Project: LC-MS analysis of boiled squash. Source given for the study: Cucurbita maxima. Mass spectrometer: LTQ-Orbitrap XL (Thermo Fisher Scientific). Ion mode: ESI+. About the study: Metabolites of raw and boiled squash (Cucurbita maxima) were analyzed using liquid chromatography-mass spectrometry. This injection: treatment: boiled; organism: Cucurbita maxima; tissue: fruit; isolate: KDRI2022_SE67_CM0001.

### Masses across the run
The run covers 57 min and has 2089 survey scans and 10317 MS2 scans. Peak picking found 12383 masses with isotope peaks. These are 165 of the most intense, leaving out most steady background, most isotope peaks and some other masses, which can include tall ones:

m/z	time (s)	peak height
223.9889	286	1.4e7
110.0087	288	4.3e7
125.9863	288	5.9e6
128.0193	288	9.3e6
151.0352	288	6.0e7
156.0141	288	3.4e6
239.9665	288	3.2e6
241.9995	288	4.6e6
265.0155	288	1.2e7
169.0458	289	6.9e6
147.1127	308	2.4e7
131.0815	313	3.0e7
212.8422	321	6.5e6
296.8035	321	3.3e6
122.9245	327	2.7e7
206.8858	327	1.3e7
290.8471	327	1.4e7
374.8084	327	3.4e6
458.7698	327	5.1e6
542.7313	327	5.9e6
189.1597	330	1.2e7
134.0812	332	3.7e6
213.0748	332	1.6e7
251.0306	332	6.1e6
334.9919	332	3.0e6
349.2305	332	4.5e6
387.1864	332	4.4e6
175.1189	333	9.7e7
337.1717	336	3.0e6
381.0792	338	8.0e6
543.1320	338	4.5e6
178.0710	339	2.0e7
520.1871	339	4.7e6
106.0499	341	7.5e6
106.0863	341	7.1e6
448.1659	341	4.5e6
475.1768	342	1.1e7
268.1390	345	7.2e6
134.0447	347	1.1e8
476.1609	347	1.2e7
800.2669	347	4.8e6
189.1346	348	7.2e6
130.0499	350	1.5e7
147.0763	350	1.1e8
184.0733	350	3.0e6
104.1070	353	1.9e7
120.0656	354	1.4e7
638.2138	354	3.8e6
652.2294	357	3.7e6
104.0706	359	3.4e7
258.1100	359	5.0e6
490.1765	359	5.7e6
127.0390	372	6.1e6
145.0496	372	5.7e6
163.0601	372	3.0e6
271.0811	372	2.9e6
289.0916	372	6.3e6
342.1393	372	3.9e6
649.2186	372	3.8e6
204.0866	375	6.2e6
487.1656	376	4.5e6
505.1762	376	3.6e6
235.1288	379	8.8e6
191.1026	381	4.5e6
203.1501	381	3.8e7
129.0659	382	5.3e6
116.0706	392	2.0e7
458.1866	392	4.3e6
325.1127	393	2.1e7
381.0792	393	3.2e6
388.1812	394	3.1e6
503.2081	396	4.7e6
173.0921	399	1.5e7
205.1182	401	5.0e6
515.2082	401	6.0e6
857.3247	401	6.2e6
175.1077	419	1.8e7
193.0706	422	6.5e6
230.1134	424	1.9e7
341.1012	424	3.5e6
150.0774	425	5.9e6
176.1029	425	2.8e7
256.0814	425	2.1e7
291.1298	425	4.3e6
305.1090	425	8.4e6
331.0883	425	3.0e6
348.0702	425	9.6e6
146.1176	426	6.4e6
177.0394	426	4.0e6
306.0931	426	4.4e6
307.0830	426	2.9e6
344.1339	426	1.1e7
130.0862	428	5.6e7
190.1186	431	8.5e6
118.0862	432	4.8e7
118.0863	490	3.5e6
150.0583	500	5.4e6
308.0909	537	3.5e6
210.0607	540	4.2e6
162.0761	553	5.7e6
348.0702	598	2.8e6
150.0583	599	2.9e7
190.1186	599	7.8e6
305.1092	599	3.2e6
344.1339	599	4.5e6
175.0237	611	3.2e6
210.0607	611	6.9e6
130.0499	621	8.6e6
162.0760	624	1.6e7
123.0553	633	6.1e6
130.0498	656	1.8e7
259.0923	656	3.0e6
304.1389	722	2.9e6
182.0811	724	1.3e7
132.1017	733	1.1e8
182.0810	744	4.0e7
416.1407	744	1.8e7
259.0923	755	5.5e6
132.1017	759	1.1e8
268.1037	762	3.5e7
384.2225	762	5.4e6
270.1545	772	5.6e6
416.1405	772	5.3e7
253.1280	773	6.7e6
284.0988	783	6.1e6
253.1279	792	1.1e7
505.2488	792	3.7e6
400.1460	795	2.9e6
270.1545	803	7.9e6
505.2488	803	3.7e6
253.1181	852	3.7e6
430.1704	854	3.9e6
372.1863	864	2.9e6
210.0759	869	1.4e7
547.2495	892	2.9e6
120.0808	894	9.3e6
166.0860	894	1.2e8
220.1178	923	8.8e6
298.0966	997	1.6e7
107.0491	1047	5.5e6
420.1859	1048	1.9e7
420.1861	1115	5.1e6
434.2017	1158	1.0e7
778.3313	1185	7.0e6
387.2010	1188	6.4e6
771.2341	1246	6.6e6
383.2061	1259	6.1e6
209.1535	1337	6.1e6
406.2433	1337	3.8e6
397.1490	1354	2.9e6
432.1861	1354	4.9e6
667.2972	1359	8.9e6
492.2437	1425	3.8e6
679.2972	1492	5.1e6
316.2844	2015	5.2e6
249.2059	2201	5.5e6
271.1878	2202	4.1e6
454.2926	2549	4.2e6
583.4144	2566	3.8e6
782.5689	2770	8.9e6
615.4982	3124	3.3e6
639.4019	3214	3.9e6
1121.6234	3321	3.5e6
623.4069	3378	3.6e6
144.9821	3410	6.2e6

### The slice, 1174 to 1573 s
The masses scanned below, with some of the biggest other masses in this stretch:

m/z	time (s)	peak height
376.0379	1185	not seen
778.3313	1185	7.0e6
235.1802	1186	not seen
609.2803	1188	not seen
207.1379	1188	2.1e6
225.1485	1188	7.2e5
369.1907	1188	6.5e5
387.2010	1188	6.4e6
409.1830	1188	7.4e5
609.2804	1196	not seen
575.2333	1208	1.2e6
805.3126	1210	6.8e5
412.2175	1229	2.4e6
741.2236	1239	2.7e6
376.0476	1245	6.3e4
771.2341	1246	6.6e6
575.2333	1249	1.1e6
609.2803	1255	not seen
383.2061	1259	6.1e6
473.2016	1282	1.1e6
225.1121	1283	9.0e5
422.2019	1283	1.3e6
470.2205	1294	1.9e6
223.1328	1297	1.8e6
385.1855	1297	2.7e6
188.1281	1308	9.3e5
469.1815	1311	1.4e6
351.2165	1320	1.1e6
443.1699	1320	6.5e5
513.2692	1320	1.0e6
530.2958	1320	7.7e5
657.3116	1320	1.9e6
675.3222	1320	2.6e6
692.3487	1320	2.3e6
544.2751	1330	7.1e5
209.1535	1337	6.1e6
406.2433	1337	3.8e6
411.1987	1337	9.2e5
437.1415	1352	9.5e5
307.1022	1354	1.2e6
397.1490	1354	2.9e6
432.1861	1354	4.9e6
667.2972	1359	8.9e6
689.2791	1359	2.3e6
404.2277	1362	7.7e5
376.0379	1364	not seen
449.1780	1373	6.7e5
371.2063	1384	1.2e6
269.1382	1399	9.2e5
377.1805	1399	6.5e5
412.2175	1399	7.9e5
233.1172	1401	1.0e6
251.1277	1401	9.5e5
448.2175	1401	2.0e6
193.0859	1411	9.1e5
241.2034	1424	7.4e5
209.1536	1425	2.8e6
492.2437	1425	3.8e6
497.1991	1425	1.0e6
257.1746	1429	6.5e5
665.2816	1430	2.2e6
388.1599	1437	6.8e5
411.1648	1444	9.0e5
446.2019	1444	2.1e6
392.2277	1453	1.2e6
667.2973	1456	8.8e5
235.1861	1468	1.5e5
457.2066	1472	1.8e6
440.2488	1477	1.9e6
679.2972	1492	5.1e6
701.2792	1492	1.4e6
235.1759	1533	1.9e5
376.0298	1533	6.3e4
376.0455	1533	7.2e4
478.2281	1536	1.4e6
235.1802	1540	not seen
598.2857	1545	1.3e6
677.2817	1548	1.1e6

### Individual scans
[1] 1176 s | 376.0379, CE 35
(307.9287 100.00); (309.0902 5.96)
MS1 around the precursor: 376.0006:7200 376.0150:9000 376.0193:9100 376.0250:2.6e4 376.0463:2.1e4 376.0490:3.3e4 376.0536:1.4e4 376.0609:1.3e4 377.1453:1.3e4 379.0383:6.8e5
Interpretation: Ion formula probably C15H17Cl3N3O2+. This scan alone may not settle the call. Much of the strong signal is not assigned to this ion.

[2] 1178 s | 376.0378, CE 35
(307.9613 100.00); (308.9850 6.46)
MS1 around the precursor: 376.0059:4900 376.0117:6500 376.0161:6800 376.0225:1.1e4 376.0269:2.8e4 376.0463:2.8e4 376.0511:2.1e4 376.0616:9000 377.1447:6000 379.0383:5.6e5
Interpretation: Ion formula probably C15H17Cl3N3O2+. This scan alone may not settle the call. Much of the strong signal is not assigned to this ion.

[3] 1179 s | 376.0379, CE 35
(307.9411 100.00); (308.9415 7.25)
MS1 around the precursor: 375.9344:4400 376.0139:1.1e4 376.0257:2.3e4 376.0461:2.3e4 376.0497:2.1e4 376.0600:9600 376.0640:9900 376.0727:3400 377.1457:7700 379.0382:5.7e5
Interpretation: Ion formula probably C15H17Cl3N3O2+. This scan alone may not settle the call. Much of the strong signal is not assigned to this ion.

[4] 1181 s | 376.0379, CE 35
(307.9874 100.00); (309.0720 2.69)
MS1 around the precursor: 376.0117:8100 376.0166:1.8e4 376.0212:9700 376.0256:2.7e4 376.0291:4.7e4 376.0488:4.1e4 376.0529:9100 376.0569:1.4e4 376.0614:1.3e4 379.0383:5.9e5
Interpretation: Likely Prochloraz, CCCN(CCOc1c(Cl)cc(Cl)cc1Cl)C(=O)n1ccnc1 (C15H16Cl3N3O2, [M+H]+). Estimated probability 0.76. Class: Phenol ethers. This scan alone may not settle the call.
Structure candidates for C15H16Cl3N3O2 [M+H]+, most likely first:
- Prochloraz, CCCN(CCOc1c(Cl)cc(Cl)cc1Cl)C(=O)n1ccnc1, p=0.76
- none of these, p=0.24

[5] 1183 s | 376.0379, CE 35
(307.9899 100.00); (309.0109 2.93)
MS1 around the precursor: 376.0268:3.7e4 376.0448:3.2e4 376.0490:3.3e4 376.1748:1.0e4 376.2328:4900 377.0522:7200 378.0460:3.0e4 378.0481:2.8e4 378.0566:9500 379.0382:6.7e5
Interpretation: Likely Prochloraz, CCCN(CCOc1c(Cl)cc(Cl)cc1Cl)C(=O)n1ccnc1 (C15H16Cl3N3O2, [M+H]+). Estimated probability 0.76. Class: Phenol ethers. This scan alone may not settle the call.
Structure candidates for C15H16Cl3N3O2 [M+H]+, most likely first:
- Prochloraz, CCCN(CCOc1c(Cl)cc(Cl)cc1Cl)C(=O)n1ccnc1, p=0.76
- none of these, p=0.24

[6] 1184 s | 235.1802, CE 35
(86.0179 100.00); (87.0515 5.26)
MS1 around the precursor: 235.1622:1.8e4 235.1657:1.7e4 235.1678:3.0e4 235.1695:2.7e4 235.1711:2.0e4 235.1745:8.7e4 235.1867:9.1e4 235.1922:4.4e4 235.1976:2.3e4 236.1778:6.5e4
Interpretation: Ion formula probably C14H23N2O+. Much of the strong signal is not assigned to this ion.

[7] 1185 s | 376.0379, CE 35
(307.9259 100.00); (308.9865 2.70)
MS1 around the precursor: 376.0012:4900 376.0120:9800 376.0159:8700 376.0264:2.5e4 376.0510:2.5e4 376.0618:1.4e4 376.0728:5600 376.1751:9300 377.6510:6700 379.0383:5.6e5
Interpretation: Ion formula probably C15H17Cl3N3O2+. This scan alone may not settle the call. Much of the strong signal is not assigned to this ion.

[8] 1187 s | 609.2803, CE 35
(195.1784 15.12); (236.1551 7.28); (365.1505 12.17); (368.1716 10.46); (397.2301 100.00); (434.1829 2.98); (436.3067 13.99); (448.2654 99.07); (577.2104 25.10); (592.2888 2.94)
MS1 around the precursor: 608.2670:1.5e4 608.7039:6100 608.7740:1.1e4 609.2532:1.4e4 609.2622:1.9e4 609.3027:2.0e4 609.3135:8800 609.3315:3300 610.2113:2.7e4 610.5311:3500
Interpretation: The ion is C33H41N2O9+. This scan alone may not settle the call.

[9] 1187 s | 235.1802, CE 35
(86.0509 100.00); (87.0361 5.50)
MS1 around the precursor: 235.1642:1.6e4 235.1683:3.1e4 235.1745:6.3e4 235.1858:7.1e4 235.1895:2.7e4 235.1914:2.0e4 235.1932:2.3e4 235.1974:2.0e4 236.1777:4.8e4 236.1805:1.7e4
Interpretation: Ion formula probably C14H23N2O+. Much of the strong signal is not assigned to this ion.

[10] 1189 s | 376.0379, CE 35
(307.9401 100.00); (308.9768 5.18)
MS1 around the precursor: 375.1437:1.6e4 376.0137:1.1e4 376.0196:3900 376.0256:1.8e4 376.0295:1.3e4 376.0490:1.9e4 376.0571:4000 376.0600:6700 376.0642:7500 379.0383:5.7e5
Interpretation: Ion formula probably C15H17Cl3N3O2+. This scan alone may not settle the call. Much of the strong signal is not assigned to this ion.

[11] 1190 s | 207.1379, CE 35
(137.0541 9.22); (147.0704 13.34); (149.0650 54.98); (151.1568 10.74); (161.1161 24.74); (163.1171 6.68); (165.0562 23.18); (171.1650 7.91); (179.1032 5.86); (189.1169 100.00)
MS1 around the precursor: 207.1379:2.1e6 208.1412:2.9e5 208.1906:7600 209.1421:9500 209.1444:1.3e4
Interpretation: Ion formula probably C13H19O2+. The call may need more than this one scan. Much of the strong signal is not assigned to this ion.

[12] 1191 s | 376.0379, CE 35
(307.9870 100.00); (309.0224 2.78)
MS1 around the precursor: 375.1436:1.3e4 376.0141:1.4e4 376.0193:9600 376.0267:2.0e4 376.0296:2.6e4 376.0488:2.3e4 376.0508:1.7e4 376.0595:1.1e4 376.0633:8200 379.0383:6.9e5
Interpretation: [M+H]+ of C15H16Cl3N3O2; best candidate, uncertain: Prochloraz, CCCN(CCOc1c(Cl)cc(Cl)cc1Cl)C(=O)n1ccnc1. This scan alone may not settle the call. Estimated probability 0.68.
Structure candidates for C15H16Cl3N3O2 [M+H]+, most likely first:
- Prochloraz, CCCN(CCOc1c(Cl)cc(Cl)cc1Cl)C(=O)n1ccnc1, p=0.68
- none of these, p=0.32

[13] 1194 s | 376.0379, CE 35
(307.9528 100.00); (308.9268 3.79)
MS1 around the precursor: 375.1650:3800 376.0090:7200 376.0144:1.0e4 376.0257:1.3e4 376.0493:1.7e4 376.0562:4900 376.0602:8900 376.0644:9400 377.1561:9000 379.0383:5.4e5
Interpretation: Ion formula probably C15H17Cl3N3O2+. This scan alone may not settle the call. Much of the strong signal is not assigned to this ion.

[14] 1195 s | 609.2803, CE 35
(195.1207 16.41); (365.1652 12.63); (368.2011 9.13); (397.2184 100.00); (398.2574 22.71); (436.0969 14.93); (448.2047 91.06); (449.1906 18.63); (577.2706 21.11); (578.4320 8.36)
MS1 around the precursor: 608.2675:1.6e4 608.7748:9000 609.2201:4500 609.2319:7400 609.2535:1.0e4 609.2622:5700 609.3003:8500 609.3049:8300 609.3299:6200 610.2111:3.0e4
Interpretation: Ion formula probably C33H41N2O9+.

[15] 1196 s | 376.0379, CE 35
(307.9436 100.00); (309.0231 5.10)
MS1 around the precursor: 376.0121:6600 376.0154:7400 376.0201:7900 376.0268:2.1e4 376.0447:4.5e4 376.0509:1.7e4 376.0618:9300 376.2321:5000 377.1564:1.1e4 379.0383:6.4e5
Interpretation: Ion formula probably C15H17Cl3N3O2+. This scan alone may not settle the call. Much of the strong signal is not assigned to this ion.

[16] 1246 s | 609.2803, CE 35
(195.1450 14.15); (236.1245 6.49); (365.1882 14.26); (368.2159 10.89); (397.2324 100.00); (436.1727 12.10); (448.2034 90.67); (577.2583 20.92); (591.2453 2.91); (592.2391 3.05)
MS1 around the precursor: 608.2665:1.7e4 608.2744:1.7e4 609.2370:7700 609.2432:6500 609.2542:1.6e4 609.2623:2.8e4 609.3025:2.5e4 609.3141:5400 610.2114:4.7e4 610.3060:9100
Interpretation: C33H40N2O9, seen as [M+H]+; assigned to Reserpine, COC(=O)C1C2CC3c4[nH]c5cc(OC)ccc5c4CCN3CC2CC(OC(=O)c2cc(OC)c(OC)c(OC)c2)C1OC. Estimated probability 0.91. Class: Yohimbine alkaloids.
Assigned peaks:
- 397.2324 = C20H33N2O6+
- 577.2583 = C32H37N2O8+ (loss of CH4O)
Structure candidates for C33H40N2O9 [M+H]+, most likely first:
- Reserpine, COC(=O)C1C2CC3c4[nH]c5cc(OC)ccc5c4CCN3CC2CC(OC(=O)c2cc(OC)c(OC)c(OC)c2)C1OC, p=0.91
- none of these, p=0.09

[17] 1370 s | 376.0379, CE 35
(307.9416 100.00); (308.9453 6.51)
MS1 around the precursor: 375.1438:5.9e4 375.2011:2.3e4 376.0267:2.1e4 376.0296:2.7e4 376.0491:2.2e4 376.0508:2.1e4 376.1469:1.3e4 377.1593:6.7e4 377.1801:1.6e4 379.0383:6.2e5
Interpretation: The ion is C15H17Cl3N3O2+. This scan alone may not settle the call. Much of the strong signal is not assigned to this ion.

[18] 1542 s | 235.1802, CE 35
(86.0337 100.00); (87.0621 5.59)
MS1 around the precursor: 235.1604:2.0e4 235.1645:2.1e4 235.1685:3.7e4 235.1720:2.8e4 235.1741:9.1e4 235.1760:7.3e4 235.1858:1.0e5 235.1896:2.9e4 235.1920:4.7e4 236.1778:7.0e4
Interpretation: Ion formula probably C14H23N2O+. Much of the strong signal is not assigned to this ion.

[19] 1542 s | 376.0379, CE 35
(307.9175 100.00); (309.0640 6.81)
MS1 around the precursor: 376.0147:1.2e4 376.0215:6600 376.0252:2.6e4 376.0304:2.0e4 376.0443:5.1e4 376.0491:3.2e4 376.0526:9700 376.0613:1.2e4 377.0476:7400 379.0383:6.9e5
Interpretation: The ion is C15H17Cl3N3O2+. This scan alone may not settle the call. Much of the strong signal is not assigned to this ion.

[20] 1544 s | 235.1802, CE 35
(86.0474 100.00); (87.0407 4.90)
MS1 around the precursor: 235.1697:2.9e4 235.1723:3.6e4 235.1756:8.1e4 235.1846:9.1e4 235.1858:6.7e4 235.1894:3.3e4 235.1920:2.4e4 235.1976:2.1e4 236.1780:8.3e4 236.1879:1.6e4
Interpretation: Ion formula probably C14H23N2O+. Estimated probability 0.65.

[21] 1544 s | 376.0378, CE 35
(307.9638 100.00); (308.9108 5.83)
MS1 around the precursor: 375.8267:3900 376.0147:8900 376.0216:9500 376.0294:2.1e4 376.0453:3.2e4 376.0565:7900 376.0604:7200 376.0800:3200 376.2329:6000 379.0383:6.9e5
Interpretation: Ion formula probably C15H17Cl3N3O2+. Much of the strong signal is not assigned to this ion.

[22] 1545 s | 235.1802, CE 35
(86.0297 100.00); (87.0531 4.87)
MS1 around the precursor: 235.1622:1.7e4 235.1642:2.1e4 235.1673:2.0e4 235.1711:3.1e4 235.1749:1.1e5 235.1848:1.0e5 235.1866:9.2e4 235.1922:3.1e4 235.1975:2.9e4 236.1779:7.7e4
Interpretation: Ion formula probably C14H23N2O+. Much of the strong signal is not assigned to this ion.

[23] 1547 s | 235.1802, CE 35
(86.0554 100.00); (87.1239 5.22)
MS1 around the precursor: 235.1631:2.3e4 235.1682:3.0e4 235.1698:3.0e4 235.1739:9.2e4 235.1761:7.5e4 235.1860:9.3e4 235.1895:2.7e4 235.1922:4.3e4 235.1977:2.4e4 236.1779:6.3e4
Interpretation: Ion formula probably C14H23N2O+. Much of the strong signal is not assigned to this ion.

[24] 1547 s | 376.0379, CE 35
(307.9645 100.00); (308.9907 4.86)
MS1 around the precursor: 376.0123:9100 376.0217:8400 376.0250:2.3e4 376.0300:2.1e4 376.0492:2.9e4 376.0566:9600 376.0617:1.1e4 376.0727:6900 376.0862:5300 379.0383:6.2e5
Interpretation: Likely Prochloraz, CCCN(CCOc1c(Cl)cc(Cl)cc1Cl)C(=O)n1ccnc1 (C15H16Cl3N3O2, [M+H]+). This scan alone may not settle the call. Estimated probability 0.82.
Structure candidates for C15H16Cl3N3O2 [M+H]+, most likely first:
- Prochloraz, CCCN(CCOc1c(Cl)cc(Cl)cc1Cl)C(=O)n1ccnc1, p=0.82
- none of these, p=0.18

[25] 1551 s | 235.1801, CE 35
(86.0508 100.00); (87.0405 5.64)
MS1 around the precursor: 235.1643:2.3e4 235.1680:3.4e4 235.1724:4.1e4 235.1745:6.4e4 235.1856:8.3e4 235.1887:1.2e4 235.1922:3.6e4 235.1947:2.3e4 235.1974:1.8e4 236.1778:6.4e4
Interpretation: Ion formula probably C14H23N2O+. Much of the strong signal is not assigned to this ion.

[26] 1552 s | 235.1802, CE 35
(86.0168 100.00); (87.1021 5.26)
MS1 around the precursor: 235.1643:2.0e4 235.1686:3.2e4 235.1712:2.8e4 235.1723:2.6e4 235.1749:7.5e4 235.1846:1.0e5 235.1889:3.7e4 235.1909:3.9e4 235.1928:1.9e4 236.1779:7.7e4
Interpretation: Ion formula probably C14H23N2O+. Much of the strong signal is not assigned to this ion.

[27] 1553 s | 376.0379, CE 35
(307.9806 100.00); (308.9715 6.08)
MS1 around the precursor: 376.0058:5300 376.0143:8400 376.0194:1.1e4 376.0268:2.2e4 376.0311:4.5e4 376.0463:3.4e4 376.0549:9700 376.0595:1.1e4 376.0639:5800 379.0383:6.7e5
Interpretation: The ion is C15H17Cl3N3O2+. This scan alone may not settle the call.

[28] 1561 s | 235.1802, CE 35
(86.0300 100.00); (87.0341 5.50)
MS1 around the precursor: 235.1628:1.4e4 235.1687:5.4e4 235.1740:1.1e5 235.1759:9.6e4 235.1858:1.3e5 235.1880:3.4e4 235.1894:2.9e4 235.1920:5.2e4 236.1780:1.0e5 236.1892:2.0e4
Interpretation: Ion formula probably C14H23N2O+. Much of the strong signal is not assigned to this ion.

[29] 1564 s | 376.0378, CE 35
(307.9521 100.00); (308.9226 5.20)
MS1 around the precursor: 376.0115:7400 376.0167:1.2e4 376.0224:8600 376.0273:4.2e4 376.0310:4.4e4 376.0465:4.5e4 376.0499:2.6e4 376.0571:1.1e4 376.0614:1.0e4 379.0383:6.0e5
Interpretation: The ion is C15H17Cl3N3O2+. This scan alone may not settle the call. Much of the strong signal is not assigned to this ion.

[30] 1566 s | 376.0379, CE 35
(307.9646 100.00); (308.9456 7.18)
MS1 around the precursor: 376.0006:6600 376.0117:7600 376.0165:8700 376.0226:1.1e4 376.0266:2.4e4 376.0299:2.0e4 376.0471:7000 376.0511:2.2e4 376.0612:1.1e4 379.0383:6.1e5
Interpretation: [M+H]+ of C15H16Cl3N3O2; best candidate, uncertain: Prochloraz, CCCN(CCOc1c(Cl)cc(Cl)cc1Cl)C(=O)n1ccnc1. Estimated probability 0.69. Class: Phenol ethers. This scan alone may not settle the call.
Structure candidates for C15H16Cl3N3O2 [M+H]+, most likely first:
- Prochloraz, CCCN(CCOc1c(Cl)cc(Cl)cc1Cl)C(=O)n1ccnc1, p=0.69
- none of these, p=0.31

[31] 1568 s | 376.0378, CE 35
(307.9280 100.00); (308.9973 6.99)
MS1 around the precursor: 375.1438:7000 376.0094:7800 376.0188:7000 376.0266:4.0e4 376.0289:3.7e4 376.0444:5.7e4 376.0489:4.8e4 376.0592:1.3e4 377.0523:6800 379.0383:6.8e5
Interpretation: The ion is C15H17Cl3N3O2+. This scan alone may not settle the call. Much of the strong signal is not assigned to this ion.

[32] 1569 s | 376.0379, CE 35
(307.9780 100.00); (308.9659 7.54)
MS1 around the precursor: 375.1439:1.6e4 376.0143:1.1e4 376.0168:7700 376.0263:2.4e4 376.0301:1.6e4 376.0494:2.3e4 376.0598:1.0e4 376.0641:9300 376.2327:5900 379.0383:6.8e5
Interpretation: The ion is C15H17Cl3N3O2+. This scan alone may not settle the call.

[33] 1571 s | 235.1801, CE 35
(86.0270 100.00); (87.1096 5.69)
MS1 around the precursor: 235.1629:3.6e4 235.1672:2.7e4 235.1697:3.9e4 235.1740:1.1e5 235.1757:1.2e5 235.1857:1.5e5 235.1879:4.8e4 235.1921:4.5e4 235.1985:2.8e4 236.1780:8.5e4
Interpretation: Ion formula probably C14H23N2O+. Much of the strong signal is not assigned to this ion.

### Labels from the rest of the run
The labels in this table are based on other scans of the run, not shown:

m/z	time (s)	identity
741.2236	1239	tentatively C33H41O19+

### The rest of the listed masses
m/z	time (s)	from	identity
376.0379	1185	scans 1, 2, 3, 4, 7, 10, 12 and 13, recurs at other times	likely Prochloraz, C15H16Cl3N3O2 [M+H]+ (not in the survey scan, so doubtful) (perhaps background, or a peak's tail)
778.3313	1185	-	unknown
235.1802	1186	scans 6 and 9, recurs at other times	tentatively C14H23N2O+ (the spectrum may be mixed) (not in the survey scan, so doubtful) (perhaps background, or a peak's tail)
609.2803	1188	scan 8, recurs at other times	probably C33H41N2O9+ (not in the survey scan, so doubtful) (perhaps background, or a peak's tail)
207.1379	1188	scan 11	tentatively C13H19O2+ (the spectrum may be mixed)
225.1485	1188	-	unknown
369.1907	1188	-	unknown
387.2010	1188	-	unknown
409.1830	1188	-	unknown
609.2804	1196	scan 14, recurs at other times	tentatively C33H41N2O9+ (not in the survey scan, so doubtful) (perhaps background, or a peak's tail)
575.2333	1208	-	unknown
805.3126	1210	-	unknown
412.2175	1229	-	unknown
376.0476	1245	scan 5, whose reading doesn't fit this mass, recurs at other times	unknown (perhaps background, or a peak's tail)
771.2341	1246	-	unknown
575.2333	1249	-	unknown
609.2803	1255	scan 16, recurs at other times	Reserpine, C33H40N2O9 [M+H]+, often an added standard (not in the survey scan, so doubtful) (perhaps background, or a peak's tail)
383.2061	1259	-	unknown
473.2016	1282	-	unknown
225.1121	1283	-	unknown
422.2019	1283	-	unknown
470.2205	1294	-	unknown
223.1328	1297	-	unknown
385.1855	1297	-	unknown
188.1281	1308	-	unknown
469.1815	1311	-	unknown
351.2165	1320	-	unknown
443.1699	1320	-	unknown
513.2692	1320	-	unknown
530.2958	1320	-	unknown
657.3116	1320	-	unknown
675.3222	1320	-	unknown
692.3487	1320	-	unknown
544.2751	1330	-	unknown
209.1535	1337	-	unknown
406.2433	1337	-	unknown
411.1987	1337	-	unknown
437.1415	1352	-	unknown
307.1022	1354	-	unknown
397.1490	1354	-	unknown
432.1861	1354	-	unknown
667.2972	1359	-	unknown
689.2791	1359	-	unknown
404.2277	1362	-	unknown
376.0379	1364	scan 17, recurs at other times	probably C15H17Cl3N3O2+ (the spectrum may be mixed) (not in the survey scan, so doubtful) (perhaps background, or a peak's tail)
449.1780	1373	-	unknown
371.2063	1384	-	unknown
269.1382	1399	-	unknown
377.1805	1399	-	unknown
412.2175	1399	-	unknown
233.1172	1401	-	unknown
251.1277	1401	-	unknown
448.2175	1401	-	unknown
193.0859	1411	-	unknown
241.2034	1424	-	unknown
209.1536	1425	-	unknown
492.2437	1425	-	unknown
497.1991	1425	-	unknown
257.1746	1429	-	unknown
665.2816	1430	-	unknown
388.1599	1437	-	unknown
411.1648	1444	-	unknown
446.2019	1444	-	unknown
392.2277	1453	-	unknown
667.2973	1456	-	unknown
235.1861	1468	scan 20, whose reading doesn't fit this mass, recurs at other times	unknown (perhaps background, or a peak's tail)
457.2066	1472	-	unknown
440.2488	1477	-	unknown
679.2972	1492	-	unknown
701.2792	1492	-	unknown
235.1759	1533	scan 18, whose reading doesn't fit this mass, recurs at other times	unknown (perhaps background, or a peak's tail)
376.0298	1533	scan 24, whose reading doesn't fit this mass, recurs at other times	unknown (perhaps background, or a peak's tail)
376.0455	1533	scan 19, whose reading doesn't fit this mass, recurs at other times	unknown (perhaps background, or a peak's tail)
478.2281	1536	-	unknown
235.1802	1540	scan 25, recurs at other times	tentatively C14H23N2O+ (the spectrum may be mixed) (not in the survey scan, so doubtful) (perhaps background, or a peak's tail)
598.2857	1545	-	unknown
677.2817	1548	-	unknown